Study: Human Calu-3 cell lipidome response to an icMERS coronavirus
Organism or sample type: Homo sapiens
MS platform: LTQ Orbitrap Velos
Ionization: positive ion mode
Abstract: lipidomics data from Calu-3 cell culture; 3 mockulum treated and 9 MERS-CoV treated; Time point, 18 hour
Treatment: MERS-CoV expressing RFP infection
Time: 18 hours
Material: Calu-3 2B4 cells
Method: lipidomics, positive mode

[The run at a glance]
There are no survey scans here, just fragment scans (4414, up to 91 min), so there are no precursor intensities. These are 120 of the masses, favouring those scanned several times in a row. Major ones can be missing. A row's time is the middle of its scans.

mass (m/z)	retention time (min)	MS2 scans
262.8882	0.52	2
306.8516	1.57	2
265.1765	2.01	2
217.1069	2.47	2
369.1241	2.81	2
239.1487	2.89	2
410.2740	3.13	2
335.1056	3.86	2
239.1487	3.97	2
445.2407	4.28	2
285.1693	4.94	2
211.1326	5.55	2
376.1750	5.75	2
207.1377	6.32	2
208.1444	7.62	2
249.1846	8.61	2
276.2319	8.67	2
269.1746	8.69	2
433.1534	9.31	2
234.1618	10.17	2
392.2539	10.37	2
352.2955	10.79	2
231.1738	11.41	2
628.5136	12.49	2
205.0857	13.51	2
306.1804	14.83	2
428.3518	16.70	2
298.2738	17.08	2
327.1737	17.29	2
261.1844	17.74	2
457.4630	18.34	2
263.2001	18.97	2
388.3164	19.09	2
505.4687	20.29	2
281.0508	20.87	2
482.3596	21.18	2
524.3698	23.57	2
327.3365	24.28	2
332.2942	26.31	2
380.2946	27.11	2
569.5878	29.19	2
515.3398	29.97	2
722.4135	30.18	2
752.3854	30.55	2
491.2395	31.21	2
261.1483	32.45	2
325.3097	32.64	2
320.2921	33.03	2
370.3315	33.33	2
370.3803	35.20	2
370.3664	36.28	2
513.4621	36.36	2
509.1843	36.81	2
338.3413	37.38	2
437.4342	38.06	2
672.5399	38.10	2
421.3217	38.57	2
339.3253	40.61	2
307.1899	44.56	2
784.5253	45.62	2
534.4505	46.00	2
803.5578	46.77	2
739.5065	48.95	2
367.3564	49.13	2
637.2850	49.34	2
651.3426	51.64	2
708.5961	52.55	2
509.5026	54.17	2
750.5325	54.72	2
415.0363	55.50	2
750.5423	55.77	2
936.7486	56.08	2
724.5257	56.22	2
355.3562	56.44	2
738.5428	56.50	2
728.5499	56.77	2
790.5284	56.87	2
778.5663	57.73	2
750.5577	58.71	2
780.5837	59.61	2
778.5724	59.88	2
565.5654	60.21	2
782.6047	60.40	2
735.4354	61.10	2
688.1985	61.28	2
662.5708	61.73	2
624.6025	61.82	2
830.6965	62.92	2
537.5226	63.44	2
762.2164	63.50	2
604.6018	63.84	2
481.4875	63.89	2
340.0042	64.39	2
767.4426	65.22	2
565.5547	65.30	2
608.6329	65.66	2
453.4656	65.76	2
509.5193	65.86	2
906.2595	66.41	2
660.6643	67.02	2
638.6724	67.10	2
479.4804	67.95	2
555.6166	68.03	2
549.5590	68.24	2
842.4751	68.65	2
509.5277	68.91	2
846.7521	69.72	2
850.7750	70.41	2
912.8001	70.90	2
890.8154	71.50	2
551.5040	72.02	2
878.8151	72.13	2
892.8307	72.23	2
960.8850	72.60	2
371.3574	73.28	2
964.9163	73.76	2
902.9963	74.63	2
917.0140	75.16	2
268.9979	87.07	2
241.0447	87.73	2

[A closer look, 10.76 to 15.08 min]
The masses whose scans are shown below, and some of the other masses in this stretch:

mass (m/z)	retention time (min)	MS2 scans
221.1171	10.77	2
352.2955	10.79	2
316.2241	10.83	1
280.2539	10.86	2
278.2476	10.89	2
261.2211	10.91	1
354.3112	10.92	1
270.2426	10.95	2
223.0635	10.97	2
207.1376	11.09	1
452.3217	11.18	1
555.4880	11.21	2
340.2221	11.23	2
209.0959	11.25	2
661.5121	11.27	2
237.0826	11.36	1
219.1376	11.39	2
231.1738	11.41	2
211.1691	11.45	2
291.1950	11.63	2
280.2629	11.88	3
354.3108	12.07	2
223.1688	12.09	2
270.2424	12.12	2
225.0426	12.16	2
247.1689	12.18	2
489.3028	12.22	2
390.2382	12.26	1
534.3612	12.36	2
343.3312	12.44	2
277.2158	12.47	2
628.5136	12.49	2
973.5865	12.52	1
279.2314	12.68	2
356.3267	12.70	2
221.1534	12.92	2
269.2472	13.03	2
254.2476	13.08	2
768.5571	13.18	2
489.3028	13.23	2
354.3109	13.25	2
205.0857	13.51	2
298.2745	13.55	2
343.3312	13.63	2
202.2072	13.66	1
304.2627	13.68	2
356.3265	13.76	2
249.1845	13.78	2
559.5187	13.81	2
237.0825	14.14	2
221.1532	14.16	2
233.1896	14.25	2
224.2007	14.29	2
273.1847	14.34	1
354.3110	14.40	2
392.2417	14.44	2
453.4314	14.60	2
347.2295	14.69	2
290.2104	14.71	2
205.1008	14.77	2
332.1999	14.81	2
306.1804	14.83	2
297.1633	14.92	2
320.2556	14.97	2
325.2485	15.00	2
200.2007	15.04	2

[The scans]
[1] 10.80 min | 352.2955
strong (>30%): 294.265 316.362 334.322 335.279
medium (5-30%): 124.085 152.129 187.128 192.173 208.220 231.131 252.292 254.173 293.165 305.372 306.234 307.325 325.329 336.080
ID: Tentative composition C20H38N3O2+. A better scan would help confirm this. Much of the strong signal is not assigned to this ion.

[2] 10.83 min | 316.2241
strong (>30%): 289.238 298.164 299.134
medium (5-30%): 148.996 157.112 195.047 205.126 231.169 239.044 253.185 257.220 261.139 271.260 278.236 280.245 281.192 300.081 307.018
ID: The ion is C18H31NNaO2+. This ion alone may not settle the call.

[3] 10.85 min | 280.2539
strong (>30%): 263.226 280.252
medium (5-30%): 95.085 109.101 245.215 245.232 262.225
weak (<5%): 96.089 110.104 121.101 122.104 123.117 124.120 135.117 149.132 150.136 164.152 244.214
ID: No annotation.

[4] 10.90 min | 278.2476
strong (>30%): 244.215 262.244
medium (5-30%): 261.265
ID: The ion is C18H32NO+. A better scan would help confirm this. Much of the strong signal is not assigned to this ion.

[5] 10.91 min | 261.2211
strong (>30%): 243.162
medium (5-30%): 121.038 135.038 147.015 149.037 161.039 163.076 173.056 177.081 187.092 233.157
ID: Tentative composition C18H29O+. A better scan would help confirm this. Much of the strong signal is not assigned to this ion.

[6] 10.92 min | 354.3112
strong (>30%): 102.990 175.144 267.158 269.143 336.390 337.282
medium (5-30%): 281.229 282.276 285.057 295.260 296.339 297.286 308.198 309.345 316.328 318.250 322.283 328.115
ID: Likely siloxane background ion. A better scan would help confirm this.

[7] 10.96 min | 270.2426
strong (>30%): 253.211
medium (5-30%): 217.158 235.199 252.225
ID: The ion is C16H32NO2+. A better scan would help confirm this. Much of the strong signal is not assigned to this ion.

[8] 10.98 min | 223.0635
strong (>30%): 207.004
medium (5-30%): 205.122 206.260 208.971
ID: Likely siloxane background ion. A better scan would help confirm this.

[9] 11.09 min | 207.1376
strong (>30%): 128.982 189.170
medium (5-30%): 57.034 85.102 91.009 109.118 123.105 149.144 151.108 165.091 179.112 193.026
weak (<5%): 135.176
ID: Mass differences fit C3H6 to 165.091. The ion is C13H19O2+. A better scan would help confirm this. Much of the strong signal is not assigned to this ion.

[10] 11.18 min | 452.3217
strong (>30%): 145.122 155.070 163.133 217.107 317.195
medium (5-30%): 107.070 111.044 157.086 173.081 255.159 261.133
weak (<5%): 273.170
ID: Peaks explained: 217.107 C10H17O5+, 163.133 C8H19O3+, 155.070 C8H11O3+, 145.122 C8H17O2+. Likely Bis[2-(2-butoxyethoxy)ethyl] hexandioate, CCCCOCCOCCOC(=O)CCCCC(=O)OCCOCCOCCCC (C22H42O8, [M+NH4]+).
Possible structures for C22H42O8 [M+NH4]+ (probability):
  Bis[2-(2-butoxyethoxy)ethyl] hexandioate, CCCCOCCOCCOC(=O)CCCCC(=O)OCCOCCOCCCC: 0.72
  bis[2-[2-(2-methylpropoxy)ethoxy]ethyl] hexanedioate, CC(C)COCCOCCOC(=O)CCCCC(=O)OCCOCCOCC(C)C: 0.07
  bis[2-(2-butoxyethoxy)ethyl] 3-methylpentanedioate, CCCCOCCOCCOC(=O)CC(C)CC(=O)OCCOCCOCCCC: 0.03
  other: 0.18

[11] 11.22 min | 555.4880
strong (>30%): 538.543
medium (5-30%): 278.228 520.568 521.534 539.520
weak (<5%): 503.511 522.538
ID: Tentative composition C36H63N2O2+. A better scan would help confirm this. Much of the strong signal is not assigned to this ion.

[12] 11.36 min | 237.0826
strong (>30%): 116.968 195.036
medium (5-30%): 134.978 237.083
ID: Likely inorganic or metal-containing ion.

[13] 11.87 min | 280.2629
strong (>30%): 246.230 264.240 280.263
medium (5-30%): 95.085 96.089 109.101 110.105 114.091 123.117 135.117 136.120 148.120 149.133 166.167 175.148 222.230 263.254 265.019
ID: The ion is C18H34NO+. A better scan would help confirm this. Much of the strong signal is not assigned to this ion.

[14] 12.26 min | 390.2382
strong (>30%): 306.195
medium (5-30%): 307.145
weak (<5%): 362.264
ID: Candidate ion formulas, none certain: C21H32N3O4+, score 0.14.

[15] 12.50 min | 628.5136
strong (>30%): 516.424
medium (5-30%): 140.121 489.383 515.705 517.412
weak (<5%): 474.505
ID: Candidate ion formulas, none certain: C36H70NO7+, score 0.67. If C36H70NO7+: fragments: 517.412 C29H57O7+, 516.424 C29H58NO6+, 474.505 C33H64N+.

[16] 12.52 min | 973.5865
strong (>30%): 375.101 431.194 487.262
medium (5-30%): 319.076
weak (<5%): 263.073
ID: Likely formula C29H43O4P ([2M+H]+, ion C58H87O8P2+). This ion alone may not settle the call.

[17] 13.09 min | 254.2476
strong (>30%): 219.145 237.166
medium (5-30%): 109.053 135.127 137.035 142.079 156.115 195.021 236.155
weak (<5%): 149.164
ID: The ion is C16H32NO+. A better scan would help confirm this. Much of the strong signal is not assigned to this ion.

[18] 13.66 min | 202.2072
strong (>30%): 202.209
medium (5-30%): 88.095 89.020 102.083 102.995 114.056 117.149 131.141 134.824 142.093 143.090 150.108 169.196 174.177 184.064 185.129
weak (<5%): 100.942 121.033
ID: Mass differences fit C2H4 to 174.177.

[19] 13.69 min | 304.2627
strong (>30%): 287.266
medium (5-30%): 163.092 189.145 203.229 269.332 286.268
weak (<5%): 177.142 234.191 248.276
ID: Tentative composition C20H34NO+. Much of the strong signal is not assigned to this ion.

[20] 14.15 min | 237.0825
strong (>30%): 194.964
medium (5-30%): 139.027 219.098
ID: Likely inorganic or metal-containing ion. A better scan would help confirm this.

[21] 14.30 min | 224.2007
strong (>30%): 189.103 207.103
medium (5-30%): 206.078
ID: The ion is C14H26NO+. A better scan would help confirm this. Much of the strong signal is not assigned to this ion.

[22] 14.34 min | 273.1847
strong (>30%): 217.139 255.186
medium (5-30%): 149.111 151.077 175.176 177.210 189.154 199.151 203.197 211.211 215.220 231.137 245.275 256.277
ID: Tentative composition C18H25O2+. A better scan would help confirm this. Much of the strong signal is not assigned to this ion.

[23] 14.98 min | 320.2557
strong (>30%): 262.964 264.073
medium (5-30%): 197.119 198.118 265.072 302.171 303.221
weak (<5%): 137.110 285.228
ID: Tentative composition C18H35NNaO2+. This ion alone may not settle the call.

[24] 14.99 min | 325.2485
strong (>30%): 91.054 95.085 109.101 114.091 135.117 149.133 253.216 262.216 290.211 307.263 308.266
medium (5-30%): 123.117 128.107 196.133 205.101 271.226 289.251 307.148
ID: Mass differences fit H2O + NH3 to 290.211. Tentative composition C18H33N2O3+. A better scan would help confirm this.

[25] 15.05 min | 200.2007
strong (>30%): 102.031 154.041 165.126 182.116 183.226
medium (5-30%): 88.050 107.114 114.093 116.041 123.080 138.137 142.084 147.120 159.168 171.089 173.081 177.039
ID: Tentative composition C12H26NO+. Much of the strong signal is not assigned to this ion.

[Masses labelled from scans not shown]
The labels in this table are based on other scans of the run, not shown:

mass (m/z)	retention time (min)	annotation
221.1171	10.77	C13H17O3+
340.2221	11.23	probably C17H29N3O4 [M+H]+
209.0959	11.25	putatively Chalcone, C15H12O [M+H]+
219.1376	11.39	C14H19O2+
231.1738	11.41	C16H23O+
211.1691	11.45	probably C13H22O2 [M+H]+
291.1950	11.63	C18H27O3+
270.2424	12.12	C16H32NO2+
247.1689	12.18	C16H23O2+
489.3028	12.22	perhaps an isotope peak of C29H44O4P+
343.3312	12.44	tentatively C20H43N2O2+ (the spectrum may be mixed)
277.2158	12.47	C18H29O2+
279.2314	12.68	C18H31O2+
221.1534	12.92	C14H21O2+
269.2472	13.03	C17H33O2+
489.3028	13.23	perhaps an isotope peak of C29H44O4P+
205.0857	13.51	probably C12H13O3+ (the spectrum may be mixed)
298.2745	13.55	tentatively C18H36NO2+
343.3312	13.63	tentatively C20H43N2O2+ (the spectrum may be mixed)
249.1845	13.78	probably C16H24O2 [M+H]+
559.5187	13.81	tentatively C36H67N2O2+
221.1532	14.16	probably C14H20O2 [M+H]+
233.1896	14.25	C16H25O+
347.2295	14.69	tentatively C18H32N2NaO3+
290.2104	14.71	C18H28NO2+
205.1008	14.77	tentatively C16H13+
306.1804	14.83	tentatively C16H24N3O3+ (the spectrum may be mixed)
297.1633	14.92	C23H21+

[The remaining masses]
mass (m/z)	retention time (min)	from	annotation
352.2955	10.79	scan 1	tentatively C20H38N3O2+ (the spectrum may be mixed)
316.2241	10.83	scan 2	probably C18H31NNaO2+
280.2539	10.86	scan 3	not assigned
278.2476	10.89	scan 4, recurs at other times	probably C18H32NO+ (the spectrum may be mixed) (perhaps background, or a peak's tail)
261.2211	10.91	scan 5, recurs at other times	tentatively C18H29O+ (the spectrum may be mixed) (perhaps background, or a peak's tail)
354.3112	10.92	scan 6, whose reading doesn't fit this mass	not assigned
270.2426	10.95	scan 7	probably C16H32NO2+ (the spectrum may be mixed)
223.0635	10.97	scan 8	probably a siloxane background ion
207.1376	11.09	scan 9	probably C13H19O2+ (the spectrum may be mixed)
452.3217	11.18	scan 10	likely Bis[2-(2-butoxyethoxy)ethyl] hexandioate, C22H42O8 [M+NH4]+, usually a lab contaminant
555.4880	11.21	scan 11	tentatively C36H63N2O2+ (the spectrum may be mixed)
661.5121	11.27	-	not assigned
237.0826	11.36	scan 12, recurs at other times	probably an inorganic or metal-containing ion (perhaps background, or a peak's tail)
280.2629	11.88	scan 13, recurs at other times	probably C18H34NO+ (the spectrum may be mixed) (perhaps background, or a peak's tail)
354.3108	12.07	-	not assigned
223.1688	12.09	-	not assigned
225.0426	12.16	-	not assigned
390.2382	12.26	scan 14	not assigned
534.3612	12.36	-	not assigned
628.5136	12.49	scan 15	not assigned
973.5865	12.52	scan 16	probably C29H43O4P [2M+H]+
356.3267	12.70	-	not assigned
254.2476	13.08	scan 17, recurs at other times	probably C16H32NO+ (the spectrum may be mixed) (perhaps background, or a peak's tail)
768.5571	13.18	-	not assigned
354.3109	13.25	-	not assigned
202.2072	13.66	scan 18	not assigned
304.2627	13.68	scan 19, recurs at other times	tentatively C20H34NO+ (the spectrum may be mixed) (perhaps background, or a peak's tail)
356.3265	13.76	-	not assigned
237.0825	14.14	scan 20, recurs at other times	probably an inorganic or metal-containing ion (perhaps background, or a peak's tail)
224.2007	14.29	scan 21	probably C14H26NO+ (the spectrum may be mixed)
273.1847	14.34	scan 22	tentatively C18H25O2+ (the spectrum may be mixed)
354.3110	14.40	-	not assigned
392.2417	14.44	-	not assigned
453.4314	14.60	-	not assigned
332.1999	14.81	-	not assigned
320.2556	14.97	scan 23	tentatively C18H35NNaO2+
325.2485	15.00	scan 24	tentatively C18H33N2O3+
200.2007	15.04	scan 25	tentatively C12H26NO+ (the spectrum may be mixed)